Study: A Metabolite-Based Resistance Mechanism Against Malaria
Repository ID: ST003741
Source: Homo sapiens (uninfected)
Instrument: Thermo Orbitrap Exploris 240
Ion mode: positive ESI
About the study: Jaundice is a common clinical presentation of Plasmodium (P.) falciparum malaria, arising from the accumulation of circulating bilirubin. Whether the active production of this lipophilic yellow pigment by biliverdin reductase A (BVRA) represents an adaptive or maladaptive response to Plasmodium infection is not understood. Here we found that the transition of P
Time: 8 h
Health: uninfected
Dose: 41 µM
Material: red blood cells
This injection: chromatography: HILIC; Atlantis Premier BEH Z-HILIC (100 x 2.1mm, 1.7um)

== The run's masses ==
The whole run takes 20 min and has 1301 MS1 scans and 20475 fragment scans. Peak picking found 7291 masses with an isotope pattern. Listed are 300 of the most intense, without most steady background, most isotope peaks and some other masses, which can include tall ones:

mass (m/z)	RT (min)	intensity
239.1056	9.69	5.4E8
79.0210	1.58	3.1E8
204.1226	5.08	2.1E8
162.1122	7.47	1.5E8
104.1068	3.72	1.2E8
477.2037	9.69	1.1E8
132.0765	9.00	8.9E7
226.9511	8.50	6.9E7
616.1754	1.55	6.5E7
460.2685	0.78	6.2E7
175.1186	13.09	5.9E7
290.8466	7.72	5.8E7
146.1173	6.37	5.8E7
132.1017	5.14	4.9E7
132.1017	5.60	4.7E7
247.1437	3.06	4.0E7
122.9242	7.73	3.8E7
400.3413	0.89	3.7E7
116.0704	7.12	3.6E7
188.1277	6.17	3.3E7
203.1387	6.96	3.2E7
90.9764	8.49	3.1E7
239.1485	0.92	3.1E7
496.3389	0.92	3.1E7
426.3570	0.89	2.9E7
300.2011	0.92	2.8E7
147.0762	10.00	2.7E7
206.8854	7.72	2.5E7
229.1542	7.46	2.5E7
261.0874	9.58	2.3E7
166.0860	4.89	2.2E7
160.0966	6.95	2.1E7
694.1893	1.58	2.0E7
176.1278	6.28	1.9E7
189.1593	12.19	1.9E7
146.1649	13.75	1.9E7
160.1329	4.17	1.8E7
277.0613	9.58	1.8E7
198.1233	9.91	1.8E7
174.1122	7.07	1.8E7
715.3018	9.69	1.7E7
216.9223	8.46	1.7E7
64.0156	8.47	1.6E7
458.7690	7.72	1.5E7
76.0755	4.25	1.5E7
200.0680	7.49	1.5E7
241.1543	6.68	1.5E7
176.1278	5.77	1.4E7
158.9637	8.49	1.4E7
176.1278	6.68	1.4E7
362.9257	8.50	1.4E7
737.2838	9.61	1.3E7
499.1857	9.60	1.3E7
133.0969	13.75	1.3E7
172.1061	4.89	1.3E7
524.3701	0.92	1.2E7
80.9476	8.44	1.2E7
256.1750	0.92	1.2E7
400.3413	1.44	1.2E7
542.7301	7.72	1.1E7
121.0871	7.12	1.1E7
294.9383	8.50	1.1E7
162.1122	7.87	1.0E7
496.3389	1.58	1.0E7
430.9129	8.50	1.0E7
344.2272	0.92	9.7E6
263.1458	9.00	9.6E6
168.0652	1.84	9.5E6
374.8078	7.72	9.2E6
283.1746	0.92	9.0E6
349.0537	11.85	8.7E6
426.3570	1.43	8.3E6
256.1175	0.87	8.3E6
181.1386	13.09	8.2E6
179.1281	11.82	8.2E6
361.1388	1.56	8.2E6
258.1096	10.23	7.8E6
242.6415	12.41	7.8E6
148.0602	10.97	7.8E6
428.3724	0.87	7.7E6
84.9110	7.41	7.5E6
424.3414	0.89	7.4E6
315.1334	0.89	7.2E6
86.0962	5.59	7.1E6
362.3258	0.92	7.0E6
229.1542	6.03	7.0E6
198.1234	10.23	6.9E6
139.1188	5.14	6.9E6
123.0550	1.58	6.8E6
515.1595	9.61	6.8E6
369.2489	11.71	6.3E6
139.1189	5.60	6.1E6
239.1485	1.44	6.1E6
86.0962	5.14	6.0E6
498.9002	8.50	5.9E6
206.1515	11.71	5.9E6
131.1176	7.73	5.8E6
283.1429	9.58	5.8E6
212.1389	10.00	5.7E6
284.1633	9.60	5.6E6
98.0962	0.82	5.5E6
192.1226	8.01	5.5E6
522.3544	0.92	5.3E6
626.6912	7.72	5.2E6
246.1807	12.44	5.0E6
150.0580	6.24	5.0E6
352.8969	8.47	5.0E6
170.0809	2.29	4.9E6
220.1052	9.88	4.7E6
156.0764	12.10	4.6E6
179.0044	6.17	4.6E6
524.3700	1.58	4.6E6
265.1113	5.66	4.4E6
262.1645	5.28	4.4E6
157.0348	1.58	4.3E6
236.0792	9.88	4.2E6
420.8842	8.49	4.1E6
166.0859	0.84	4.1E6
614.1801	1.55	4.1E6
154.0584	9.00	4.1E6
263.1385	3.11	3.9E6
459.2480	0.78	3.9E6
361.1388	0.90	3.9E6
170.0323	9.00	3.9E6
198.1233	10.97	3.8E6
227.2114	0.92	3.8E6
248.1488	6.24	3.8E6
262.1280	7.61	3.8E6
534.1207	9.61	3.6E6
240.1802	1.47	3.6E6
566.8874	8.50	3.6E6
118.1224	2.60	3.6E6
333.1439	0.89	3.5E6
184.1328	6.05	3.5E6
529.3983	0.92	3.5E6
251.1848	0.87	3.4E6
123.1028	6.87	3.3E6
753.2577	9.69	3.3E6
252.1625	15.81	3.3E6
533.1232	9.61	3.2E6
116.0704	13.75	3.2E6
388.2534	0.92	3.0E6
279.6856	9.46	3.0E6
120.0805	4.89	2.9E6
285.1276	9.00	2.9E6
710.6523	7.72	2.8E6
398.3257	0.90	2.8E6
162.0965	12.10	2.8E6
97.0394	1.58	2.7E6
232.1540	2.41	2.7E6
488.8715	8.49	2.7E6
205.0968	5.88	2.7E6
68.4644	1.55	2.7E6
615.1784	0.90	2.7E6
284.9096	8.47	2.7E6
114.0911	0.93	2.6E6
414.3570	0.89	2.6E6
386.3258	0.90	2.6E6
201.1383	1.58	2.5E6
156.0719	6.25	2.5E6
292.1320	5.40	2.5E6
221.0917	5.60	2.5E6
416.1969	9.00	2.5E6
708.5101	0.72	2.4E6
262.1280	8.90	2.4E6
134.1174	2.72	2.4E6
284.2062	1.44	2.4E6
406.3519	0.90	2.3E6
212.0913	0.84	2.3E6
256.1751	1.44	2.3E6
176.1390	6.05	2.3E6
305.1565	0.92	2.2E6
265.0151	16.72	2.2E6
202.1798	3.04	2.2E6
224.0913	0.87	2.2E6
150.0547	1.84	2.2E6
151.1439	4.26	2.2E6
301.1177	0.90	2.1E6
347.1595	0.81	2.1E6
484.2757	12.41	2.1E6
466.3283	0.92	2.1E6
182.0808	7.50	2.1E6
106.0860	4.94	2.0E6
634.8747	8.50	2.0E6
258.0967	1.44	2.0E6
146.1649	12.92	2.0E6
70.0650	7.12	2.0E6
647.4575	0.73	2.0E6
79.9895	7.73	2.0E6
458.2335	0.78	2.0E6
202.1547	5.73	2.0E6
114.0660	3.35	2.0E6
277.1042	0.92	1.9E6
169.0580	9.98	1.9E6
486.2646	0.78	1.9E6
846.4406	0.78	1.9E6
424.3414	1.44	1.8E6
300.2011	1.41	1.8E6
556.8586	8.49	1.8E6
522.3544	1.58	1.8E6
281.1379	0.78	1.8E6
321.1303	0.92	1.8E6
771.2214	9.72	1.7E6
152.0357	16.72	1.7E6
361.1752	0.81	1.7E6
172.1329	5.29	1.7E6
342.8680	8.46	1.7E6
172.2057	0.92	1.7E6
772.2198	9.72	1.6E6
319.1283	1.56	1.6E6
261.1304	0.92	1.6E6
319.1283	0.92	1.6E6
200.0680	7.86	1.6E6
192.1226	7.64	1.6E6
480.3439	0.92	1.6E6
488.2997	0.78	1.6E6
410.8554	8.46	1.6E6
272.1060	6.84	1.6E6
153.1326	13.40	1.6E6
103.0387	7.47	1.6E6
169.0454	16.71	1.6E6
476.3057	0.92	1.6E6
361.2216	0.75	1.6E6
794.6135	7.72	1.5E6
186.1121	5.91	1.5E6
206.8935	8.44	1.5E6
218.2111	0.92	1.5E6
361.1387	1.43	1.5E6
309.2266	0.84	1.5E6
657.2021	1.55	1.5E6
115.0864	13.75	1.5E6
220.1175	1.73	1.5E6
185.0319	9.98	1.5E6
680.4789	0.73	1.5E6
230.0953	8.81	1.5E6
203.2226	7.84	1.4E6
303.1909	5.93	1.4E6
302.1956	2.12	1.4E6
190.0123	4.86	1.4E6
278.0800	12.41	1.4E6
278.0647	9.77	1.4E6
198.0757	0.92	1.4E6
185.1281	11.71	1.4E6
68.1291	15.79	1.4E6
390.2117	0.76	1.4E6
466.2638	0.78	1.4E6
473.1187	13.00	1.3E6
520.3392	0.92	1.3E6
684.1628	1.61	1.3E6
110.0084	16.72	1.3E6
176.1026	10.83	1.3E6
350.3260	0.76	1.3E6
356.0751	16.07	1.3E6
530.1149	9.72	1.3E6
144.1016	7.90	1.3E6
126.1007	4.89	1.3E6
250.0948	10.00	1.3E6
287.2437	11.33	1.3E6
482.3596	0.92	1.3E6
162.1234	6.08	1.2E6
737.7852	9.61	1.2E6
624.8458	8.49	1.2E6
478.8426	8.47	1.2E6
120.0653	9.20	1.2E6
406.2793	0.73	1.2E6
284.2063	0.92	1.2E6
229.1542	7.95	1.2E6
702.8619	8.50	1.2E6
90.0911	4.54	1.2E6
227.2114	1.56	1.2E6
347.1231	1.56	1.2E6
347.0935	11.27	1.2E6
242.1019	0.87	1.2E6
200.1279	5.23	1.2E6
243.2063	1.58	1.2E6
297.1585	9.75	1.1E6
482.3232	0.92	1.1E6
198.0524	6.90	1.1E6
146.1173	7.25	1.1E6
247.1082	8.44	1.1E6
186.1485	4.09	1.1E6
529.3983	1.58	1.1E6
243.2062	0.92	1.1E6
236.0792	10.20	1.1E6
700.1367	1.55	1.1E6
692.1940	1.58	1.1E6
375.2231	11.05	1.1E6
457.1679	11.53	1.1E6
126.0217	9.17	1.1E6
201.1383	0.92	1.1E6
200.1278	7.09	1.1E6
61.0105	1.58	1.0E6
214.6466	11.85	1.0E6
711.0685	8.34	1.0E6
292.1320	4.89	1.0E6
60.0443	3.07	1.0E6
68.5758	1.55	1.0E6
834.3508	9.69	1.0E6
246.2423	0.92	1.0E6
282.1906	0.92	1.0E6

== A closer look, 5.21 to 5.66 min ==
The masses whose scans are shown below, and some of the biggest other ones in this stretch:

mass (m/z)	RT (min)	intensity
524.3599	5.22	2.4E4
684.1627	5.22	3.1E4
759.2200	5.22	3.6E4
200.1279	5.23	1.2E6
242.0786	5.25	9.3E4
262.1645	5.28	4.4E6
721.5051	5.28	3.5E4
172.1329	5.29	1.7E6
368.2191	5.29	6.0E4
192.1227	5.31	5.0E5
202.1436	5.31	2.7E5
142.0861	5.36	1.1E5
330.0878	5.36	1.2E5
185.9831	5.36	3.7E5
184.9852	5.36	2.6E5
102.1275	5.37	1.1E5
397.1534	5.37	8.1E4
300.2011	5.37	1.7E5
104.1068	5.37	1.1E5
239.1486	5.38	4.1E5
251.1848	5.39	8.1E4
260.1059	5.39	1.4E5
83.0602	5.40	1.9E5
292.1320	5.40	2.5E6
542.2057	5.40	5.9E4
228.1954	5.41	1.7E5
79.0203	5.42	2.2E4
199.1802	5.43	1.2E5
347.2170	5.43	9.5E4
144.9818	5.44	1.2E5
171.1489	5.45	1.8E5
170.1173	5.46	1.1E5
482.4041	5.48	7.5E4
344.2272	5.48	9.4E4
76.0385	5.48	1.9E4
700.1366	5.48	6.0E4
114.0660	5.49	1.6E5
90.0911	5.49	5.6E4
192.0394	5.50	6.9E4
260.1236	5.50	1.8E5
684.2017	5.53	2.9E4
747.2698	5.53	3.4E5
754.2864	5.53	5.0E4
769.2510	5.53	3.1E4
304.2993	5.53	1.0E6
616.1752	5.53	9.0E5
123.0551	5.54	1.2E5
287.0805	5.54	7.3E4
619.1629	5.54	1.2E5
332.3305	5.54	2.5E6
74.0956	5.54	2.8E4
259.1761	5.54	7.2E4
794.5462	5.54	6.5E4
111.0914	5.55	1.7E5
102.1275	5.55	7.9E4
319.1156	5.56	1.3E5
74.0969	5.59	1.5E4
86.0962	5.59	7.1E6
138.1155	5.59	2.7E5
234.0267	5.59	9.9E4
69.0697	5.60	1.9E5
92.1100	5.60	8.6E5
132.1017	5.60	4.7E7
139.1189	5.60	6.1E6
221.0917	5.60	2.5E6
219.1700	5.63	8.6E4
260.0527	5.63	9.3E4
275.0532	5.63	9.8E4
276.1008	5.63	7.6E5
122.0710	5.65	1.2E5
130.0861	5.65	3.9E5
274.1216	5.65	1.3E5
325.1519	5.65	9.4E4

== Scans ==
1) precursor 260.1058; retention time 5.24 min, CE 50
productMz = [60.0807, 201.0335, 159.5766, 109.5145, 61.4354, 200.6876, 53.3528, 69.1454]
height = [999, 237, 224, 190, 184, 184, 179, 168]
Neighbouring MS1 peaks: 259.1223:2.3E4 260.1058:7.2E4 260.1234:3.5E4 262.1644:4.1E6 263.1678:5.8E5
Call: Ion formula probably C10H18N3O3S+. This scan alone may not settle the call. Confidence 0.80.
Annotated peaks: 201.0335 C7H9N2O3S+ (C3H9N lost); 60.0807 C3H10N+

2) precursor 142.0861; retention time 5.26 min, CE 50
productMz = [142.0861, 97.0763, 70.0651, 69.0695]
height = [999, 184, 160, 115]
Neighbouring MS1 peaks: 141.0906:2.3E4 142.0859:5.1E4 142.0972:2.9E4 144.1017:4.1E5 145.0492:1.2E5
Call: Likely formula C7H11NO2 ([M+H]+, ion C7H12NO2+). Confidence 0.72.
Annotated peaks: 142.0861 C7H12NO2+ precursor; 70.0651 C4H8N+ (C3H4O2 lost); 69.0695 C5H9+ (C2H3NO2 lost)
Chance of each structure for C7H11NO2 [M+H]+: 2-(1-hydroxyethenyl)pyrrolidine-1-carbaldehyde, C=C(O)C1CCCN1C=O, p=0.07; 2-acetylpyrrolidine-1-carbaldehyde, CC(=O)C1CCCN1C=O, p=0.03; other, p=0.90

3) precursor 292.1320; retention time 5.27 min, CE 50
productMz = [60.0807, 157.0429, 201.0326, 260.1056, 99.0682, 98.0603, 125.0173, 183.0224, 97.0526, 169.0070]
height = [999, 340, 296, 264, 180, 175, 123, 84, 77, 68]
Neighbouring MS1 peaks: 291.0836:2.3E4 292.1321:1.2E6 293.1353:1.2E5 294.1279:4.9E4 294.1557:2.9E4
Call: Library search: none. Tentative formulas, best first: C11H22N3O4S+ 0.77. If right, neutral C11H21N3O4S, [M+H]+. If C11H22N3O4S+: peaks explained: 260.1056 C10H18N3O3S+, 157.0429 C6H9N2OS+, 125.0173 C5H5N2S+, 98.0603 C5H8NO+, 60.0807 C3H10N+. Losses from the precursor: CH4O to 260.1056.

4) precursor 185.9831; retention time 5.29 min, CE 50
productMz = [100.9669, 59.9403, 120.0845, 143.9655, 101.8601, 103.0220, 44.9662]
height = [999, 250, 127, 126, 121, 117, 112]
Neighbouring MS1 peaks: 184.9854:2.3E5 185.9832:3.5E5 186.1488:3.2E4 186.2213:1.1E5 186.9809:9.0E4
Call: Likely inorganic or metal-containing ion. Confidence 0.65.

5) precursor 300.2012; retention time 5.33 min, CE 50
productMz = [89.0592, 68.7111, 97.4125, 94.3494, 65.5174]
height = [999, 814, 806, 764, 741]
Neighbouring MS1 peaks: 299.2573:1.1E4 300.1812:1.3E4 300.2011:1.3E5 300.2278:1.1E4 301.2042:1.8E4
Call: Ion formula probably C12H30NO7+. This ion alone may not settle the call. Some main peaks are unassigned, so the spectrum may be mixed.

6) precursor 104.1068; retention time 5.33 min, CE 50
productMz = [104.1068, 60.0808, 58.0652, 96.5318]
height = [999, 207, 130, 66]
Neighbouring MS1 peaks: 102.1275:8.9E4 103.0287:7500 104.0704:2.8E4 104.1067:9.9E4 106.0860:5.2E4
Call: [M]+ of C5H14NO: Choline, C[N+](C)(C)CCO. Confidence 0.93. Class: Organonitrogen compounds.
Annotated peaks: 104.1068 C5H14NO+ precursor; 60.0808 C3H10N+ protonated trimethylamine; 58.0652 C3H8N+ dimethyliminium
Chance of each structure for C5H14NO [M]+: Choline, C[N+](C)(C)CCO, p=0.93; other, p=0.07

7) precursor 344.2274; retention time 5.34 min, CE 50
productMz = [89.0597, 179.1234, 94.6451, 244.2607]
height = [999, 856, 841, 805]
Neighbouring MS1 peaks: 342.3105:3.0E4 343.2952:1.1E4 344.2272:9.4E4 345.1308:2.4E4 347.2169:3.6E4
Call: [M+NH4]+ of C14H30O8, probably heptaethylene glycol, OCCOCCOCCOCCOCCOCCOCCO. Some main peaks are unassigned, so the spectrum may be mixed.

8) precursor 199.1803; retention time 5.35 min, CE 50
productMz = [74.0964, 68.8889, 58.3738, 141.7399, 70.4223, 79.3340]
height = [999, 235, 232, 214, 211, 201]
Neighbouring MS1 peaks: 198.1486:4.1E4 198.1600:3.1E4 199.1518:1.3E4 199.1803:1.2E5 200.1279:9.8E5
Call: Composition C11H23N2O+; not identified further. This scan alone may not settle the call. Some main peaks are unassigned, so the spectrum may be mixed.

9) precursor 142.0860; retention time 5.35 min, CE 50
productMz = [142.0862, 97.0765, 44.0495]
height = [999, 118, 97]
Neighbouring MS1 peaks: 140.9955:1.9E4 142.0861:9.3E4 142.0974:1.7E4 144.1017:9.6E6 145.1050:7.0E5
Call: Composition C7H12NO2+; not identified further. This scan alone may not settle the call.

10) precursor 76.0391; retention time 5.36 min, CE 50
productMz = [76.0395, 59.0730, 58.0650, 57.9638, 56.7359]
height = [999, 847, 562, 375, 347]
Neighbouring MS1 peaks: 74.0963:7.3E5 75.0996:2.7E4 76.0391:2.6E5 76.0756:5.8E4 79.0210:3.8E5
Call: Ion formula probably C2H6NO2+.

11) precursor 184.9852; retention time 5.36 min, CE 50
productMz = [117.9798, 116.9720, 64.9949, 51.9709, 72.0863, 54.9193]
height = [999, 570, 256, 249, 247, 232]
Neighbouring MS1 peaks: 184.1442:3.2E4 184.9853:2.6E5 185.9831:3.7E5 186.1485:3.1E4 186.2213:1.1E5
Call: Likely inorganic or metal-containing ion. Confidence 0.65.

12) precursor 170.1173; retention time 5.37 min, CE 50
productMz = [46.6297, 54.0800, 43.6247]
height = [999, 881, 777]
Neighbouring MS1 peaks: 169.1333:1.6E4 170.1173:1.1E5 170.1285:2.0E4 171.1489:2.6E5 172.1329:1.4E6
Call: Ion formula probably C9H16NO2+. This scan alone may not settle the call. Some main peaks are unassigned, so the spectrum may be mixed.

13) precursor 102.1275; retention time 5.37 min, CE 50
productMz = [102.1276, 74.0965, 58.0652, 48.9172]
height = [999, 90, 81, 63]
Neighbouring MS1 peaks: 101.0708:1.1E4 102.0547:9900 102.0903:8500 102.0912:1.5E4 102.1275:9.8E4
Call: Likely formula C6H15N ([M+H]+, ion C6H16N+). Confidence 0.84.
Annotated peaks: 102.1276 C6H16N+ precursor; 74.0965 C4H12N+ (C2H4 lost); 58.0652 C3H8N+ (C3H8 lost)
Chance of each structure for C6H15N [M+H]+: Triethylamine, CCN(CC)CC, p=0.41; hexylamine, CCCCCCN, p=0.23; 1,3-Dimethylbutylamine, CC(C)CC(C)N, p=0.05; other, p=0.31

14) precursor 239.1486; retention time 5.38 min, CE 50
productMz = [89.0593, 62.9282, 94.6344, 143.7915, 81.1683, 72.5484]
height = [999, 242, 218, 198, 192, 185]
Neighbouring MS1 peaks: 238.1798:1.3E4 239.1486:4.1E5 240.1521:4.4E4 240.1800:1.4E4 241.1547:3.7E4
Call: Composition C10H23O6+; not identified further. This scan alone may not settle the call. Some main peaks are unassigned, so the spectrum may be mixed.

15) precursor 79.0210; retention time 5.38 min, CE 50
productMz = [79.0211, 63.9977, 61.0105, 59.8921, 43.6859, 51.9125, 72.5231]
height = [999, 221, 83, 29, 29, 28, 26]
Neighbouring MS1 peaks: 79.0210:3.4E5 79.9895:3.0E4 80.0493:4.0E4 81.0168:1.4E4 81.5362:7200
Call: [M+H]+ of C2H6OS; probably Dimethyl sulfoxide, C[S+](C)[O-] or a near isomer. Confidence 0.80.
Annotated peaks: 79.0211 C2H7OS+ precursor; 61.0105 C2H5S+ (H2O lost)
Chance of each structure for C2H6OS [M+H]+: Dimethyl sulfoxide, C[S+](C)[O-], p=0.38; 2-Mercaptoethanol, OCCS, p=0.11; 1-sulfanylethanol, CC(O)S, p=0.04; other, p=0.47

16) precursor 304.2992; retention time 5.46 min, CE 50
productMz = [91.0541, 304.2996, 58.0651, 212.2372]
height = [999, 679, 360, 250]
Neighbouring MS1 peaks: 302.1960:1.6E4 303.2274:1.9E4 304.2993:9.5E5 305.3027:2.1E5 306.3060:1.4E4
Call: [M]+ of C21H38N: Benzododecinium, CCCCCCCCCCCC[N+](C)(C)Cc1ccccc1, or an isomer much like it. Confidence 0.97.
Annotated peaks: 304.2996 C21H38N+ precursor; 212.2372 C14H30N+ (C7H8 lost); 91.0541 C7H7+; 58.0651 C3H8N+

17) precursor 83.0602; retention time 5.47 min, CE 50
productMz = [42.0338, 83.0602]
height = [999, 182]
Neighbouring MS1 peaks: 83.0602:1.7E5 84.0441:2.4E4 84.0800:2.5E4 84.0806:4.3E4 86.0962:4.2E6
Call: Composition C4H7N2+; not identified further. Confidence 1.00.
Annotated peaks: 83.0602 C4H7N2+ precursor; 42.0338 C2H4N+ (C2H3N lost)

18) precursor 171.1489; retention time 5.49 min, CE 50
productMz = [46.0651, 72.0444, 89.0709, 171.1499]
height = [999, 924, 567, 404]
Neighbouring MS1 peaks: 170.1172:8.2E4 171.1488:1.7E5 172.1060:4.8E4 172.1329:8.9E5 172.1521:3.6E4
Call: [M+H]+ of C9H18N2O: 3-Cyclohexyl-1,1-dimethylurea, CN(C)C(=O)NC1CCCCC1. Confidence 0.90.
Annotated peaks: 171.1499 C9H19N2O+ precursor; 89.0709 C3H9N2O+ (C6H10 lost); 72.0444 C3H6NO+ (C6H13N lost); 46.0651 C2H8N+
Chance of each structure for C9H18N2O [M+H]+: 3-Cyclohexyl-1,1-dimethylurea, CN(C)C(=O)NC1CCCCC1, p=0.90; other, p=0.10

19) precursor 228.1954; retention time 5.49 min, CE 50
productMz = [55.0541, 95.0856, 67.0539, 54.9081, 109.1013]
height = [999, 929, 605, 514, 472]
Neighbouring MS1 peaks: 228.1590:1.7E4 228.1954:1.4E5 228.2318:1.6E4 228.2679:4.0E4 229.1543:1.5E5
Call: Composition C13H26NO2+; not identified further. Confidence 0.99.
Annotated peaks: 109.1013 C8H13+; 95.0856 C7H11+; 67.0539 C5H7+; 55.0541 C4H7+

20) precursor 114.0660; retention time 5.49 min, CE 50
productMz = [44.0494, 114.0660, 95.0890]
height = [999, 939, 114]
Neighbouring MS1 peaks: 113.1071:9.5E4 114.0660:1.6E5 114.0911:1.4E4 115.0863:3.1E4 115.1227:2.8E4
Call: Likely formula C4H7N3O ([M+H]+, ion C4H8N3O+). This scan alone may not settle the call. Confidence 0.73.
Annotated peaks: 114.0660 C4H8N3O+ precursor; 44.0494 C2H6N+ (C2H2N2O lost)
Chance of each structure for C4H7N3O [M+H]+: Creatinine, CN1CC(=O)NC1=N, p=0.32; other, p=0.68

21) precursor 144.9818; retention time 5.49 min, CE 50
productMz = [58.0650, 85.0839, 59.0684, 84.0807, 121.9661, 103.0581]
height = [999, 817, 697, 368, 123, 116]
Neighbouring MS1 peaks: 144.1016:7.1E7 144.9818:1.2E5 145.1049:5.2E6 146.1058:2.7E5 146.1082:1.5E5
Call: Likely inorganic or metal-containing ion. This scan alone may not settle the call. Confidence 0.78. The spectrum may be mixed.

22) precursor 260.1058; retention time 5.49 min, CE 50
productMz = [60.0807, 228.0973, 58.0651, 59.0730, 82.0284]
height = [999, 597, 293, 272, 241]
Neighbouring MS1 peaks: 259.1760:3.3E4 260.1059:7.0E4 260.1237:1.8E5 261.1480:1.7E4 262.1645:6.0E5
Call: Ion formula probably C10H18N3O3S+. This scan alone may not settle the call. Confidence 0.80. The spectrum may be mixed.
Annotated peaks: 82.0284 C4H4NO+; 60.0807 C3H10N+; 58.0651 C3H8N+

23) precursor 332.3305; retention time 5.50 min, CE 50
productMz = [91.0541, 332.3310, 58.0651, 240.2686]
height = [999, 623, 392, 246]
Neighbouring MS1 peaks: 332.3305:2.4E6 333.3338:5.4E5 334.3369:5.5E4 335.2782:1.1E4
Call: Composition C23H42N+; not identified further. Confidence 1.00.
Annotated peaks: 332.3310 C23H42N+ precursor; 240.2686 C16H34N+ (C7H8 lost); 91.0541 C7H7+; 58.0651 C3H8N+

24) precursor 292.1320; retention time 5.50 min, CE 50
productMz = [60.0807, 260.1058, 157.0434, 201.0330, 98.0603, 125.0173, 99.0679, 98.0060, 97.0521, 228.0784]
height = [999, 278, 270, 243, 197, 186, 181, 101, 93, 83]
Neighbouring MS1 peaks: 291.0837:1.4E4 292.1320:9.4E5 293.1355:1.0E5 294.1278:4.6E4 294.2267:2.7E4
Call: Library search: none. Tentative formulas, best first: C11H22N3O4S+ 0.19; C19H18NO2+ 0.11. Losses from the precursor: CH4O to 260.1058.

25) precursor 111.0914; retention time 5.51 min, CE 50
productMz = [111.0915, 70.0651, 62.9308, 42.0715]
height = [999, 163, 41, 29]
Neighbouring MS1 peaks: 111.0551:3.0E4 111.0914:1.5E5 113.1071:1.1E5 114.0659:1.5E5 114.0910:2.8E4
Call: Composition C6H11N2+; not identified further. Confidence 0.99.
Annotated peaks: 111.0915 C6H11N2+ precursor; 70.0651 C4H8N+ (C2H3N lost)

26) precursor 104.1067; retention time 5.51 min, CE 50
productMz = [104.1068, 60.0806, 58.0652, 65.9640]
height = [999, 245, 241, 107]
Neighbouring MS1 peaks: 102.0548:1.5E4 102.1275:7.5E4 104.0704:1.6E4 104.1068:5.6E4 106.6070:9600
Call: Composition C5H14NO+; not identified further. Confidence 1.00. Class: Organonitrogen compounds.
Annotated peaks: 104.1068 C5H14NO+ precursor; 60.0806 C3H10N+ (C2H4O lost); 58.0652 C3H8N+ (C2H6O lost)

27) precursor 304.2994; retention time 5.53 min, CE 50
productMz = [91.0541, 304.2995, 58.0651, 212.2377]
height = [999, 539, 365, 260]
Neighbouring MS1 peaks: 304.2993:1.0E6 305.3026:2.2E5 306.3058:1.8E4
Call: Composition C21H38N+; not identified further. Confidence 1.00.
Annotated peaks: 304.2995 C21H38N+ precursor; 212.2377 C14H30N+ (C7H8 lost); 91.0541 C7H7+; 58.0651 C3H8N+

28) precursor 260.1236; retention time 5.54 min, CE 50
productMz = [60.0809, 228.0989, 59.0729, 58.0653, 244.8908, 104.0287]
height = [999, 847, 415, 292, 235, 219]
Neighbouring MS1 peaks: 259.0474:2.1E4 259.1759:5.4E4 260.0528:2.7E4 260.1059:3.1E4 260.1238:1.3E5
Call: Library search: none. No formula scored well.

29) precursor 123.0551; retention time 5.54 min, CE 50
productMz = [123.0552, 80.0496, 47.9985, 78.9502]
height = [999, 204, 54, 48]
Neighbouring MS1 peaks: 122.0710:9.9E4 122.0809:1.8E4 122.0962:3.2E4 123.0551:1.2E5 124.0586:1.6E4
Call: Likely formula C6H6N2O ([M+H]+, ion C6H7N2O+). Confidence 0.83.
Annotated peaks: 123.0552 C6H7N2O+ precursor; 80.0496 C5H6N+ (HNCO lost); 47.9985 C4+•
Chance of each structure for C6H6N2O [M+H]+: Nicotinamide, NC(=O)c1cccnc1, p=0.43; Isonicotinamide, NC(=O)c1ccncc1, p=0.12; 4H-pyrrolo[1,2-e][1,2,5]oxadiazine, C1=NOc2cccn2C1, p=0.05; other, p=0.40

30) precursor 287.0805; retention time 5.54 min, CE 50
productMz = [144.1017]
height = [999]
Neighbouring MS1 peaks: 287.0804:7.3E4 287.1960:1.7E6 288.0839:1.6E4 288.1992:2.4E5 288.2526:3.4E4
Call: Ion formula probably C9H21O6P2+. This scan alone may not settle the call. Some main peaks are unassigned, so the spectrum may be mixed. The spectrum may be mixed.

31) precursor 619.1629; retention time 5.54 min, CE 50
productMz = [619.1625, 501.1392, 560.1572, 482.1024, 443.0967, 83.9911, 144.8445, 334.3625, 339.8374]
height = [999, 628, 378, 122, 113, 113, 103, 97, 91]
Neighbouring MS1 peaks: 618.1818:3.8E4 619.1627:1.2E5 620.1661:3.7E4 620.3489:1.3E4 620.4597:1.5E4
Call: Ion formula probably C27H32NaO15+. This scan alone may not settle the call. Confidence 0.82.
Annotated peaks: 619.1625 C27H32NaO15+ precursor; 501.1392 C25H25O11+; 482.1024 C19H23NaO13+•; 443.0967 C22H19O10+

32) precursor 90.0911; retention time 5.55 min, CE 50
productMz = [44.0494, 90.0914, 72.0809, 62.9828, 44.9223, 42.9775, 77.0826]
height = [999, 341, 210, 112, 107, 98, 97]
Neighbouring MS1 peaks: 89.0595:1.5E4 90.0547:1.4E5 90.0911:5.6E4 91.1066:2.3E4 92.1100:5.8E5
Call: Likely formula C4H11NO ([M+H]+, ion C4H12NO+). Confidence 0.96. Class: Organonitrogen compounds.
Annotated peaks: 90.0914 C4H12NO+ precursor; 72.0809 C4H10N+ (H2O lost); 44.0494 C2H6N+ (C2H6O lost)
Chance of each structure for C4H11NO [M+H]+: 2-(ethylamino)ethanol, CCNCCO, p=0.27; Dimethylethanolamine, CN(C)CCO, p=0.25; 3-(methylamino)propan-1-ol, CNCCCO, p=0.05; other, p=0.43

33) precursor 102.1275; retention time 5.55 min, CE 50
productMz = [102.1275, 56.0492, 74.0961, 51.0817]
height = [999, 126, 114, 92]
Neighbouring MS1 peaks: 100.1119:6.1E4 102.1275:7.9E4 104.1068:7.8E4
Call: Likely formula C6H15N ([M+H]+, ion C6H16N+).

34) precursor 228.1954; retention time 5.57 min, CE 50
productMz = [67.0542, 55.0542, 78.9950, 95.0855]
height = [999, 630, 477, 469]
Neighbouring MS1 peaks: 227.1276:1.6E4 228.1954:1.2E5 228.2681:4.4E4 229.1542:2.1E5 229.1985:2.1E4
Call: Composition C13H26NO2+; not identified further. Confidence 0.99.
Annotated peaks: 95.0855 C7H11+; 67.0542 C5H7+; 55.0542 C4H7+

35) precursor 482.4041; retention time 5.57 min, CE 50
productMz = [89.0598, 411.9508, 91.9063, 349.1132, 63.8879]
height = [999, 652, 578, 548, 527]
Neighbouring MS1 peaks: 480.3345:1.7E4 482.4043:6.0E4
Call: Ion formula probably C25H56NO7+. This scan alone may not settle the call. Some main peaks are unassigned, so the spectrum may be mixed.

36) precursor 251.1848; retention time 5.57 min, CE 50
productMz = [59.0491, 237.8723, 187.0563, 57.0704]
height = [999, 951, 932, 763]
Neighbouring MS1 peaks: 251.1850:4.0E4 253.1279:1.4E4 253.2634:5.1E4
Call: Likely formula C12H26O5 ([M+H]+, ion C12H27O5+). Some main peaks are unassigned, so the spectrum may be mixed.

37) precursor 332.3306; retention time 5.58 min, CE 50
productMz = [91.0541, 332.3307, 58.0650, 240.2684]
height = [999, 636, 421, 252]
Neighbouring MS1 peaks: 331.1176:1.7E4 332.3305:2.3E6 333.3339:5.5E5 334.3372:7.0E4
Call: [M]+ of C23H42N: Benzyl-dimethyl-tetradecylammonium, CCCCCCCCCCCCCC[N+](C)(C)Cc1ccccc1, or an isomer much like it. Confidence 0.97.
Annotated peaks: 332.3307 C23H42N+ precursor; 240.2684 C16H34N+ (C7H8 lost); 91.0541 C7H7+; 58.0650 C3H8N+

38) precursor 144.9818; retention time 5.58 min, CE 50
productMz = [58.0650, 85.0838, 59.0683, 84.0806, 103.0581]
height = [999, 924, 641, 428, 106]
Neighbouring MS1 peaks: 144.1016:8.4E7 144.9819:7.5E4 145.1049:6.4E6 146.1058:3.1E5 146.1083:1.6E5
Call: Likely inorganic or metal-containing ion. This scan alone may not settle the call. Confidence 0.75. The spectrum may be mixed.

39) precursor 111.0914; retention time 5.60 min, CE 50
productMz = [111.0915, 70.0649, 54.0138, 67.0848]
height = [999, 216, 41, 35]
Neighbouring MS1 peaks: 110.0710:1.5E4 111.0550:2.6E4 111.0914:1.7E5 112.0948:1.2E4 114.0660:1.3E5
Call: Composition C6H11N2+; not identified further. Confidence 0.99.
Annotated peaks: 111.0915 C6H11N2+ precursor; 70.0649 C4H8N+ (C2H3N lost)

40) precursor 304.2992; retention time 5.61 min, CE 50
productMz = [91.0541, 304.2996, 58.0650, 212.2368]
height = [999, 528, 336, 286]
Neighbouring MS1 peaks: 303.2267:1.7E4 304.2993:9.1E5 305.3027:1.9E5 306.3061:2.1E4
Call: Composition C21H38N+; not identified further. Confidence 1.00.
Annotated peaks: 304.2996 C21H38N+ precursor; 212.2368 C14H30N+ (C7H8 lost); 91.0541 C7H7+; 58.0650 C3H8N+

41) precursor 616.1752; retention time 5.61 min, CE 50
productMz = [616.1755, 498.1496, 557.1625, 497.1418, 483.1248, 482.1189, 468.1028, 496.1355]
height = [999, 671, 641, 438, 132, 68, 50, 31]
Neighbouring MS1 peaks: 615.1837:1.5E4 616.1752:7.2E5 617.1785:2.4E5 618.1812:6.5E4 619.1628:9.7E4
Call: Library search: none. Tentative formulas, best first: C24H36NNaO14P+ 0.33.

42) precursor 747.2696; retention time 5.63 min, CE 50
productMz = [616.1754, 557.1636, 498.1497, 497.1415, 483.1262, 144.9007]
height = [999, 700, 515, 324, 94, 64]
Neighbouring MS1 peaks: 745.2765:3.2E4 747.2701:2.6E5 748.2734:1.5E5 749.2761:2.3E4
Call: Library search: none. Tentative formulas, best first: C41H44N2NaO8S+ 0.09.

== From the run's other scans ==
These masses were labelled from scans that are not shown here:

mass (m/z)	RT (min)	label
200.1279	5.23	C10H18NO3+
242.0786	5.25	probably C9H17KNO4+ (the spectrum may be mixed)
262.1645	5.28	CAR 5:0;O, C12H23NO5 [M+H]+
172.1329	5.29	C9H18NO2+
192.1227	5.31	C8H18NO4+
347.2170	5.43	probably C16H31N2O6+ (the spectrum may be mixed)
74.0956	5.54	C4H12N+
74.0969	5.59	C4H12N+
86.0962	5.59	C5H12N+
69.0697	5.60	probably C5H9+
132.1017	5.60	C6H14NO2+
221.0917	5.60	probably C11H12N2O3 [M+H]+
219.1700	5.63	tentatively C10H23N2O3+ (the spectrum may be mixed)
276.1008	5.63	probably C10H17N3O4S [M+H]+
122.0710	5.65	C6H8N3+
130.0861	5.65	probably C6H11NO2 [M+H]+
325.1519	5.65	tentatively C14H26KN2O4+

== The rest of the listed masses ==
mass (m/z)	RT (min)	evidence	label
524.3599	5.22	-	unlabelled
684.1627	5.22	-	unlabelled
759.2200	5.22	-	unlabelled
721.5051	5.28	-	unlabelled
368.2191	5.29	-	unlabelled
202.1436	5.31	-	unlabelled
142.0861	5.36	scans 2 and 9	probably C7H11NO2 [M+H]+
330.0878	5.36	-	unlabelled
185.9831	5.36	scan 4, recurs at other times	probably an inorganic or metal-containing ion (perhaps background, or a peak's tail)
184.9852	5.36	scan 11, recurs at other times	probably an inorganic or metal-containing ion (perhaps background, or a peak's tail)
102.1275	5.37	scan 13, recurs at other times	probably C6H15N [M+H]+ (perhaps background, or a peak's tail)
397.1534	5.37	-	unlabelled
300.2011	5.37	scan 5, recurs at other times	tentatively C12H30NO7+ (the spectrum may be mixed) (perhaps background, or a peak's tail)
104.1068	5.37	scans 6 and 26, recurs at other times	Choline, C5H14NO [M]+ (perhaps background, or a peak's tail)
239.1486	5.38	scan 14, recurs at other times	probably C10H23O6+ (the spectrum may be mixed) (perhaps background, or a peak's tail)
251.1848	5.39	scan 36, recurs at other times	probably C12H26O5 [M+H]+ (the spectrum may be mixed) (perhaps background, or a peak's tail)
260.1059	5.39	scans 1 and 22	tentatively C10H18N3O3S+
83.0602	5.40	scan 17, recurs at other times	C4H7N2+ (perhaps background, or a peak's tail)
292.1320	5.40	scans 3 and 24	unlabelled
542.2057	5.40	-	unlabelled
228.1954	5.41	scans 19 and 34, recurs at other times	C13H26NO2+ (perhaps background, or a peak's tail)
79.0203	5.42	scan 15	likely Dimethyl sulfoxide or an isomer, C2H6OS [M+H]+, usually a lab contaminant
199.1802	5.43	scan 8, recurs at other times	probably C11H23N2O+ (the spectrum may be mixed) (perhaps background, or a peak's tail)
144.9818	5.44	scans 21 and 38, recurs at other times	probably an inorganic or metal-containing ion (perhaps background, or a peak's tail)
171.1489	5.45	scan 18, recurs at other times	3-Cyclohexyl-1,1-dimethylurea, C9H18N2O [M+H]+ (perhaps background, or a peak's tail)
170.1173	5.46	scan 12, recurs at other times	tentatively C9H16NO2+ (the spectrum may be mixed) (perhaps background, or a peak's tail)
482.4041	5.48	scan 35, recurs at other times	tentatively C25H56NO7+ (the spectrum may be mixed) (perhaps background, or a peak's tail)
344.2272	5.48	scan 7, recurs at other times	likely heptaethylene glycol, C14H30O8 [M+NH4]+ (the spectrum may be mixed), usually a lab contaminant (perhaps background, or a peak's tail)
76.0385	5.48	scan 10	tentatively C2H6NO2+
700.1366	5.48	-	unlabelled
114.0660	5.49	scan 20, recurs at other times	probably C4H7N3O [M+H]+ (perhaps background, or a peak's tail)
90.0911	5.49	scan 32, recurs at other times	probably C4H11NO [M+H]+ (perhaps background, or a peak's tail)
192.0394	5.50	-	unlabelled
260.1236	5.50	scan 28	unlabelled
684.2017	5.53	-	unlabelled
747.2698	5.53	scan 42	unlabelled
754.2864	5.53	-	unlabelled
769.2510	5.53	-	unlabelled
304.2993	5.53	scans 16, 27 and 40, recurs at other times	Benzododecinium or an isomer, C21H38N [M]+, usually a lab contaminant (perhaps background, or a peak's tail)
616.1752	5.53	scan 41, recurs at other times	unlabelled (perhaps background, or a peak's tail)
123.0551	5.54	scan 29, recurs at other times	probably C6H6N2O [M+H]+ (perhaps background, or a peak's tail)
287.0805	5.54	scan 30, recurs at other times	tentatively C9H21O6P2+ (the spectrum may be mixed) (perhaps background, or a peak's tail)
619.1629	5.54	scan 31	tentatively C27H32NaO15+
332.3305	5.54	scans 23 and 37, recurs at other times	Benzyl-dimethyl-tetradecylammonium or an isomer, C23H42N [M]+, usually a lab contaminant (perhaps background, or a peak's tail)
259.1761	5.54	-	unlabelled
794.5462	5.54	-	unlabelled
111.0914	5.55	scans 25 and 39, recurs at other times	C6H11N2+ (perhaps background, or a peak's tail)
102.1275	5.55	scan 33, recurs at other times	probably C6H15N [M+H]+ (perhaps background, or a peak's tail)
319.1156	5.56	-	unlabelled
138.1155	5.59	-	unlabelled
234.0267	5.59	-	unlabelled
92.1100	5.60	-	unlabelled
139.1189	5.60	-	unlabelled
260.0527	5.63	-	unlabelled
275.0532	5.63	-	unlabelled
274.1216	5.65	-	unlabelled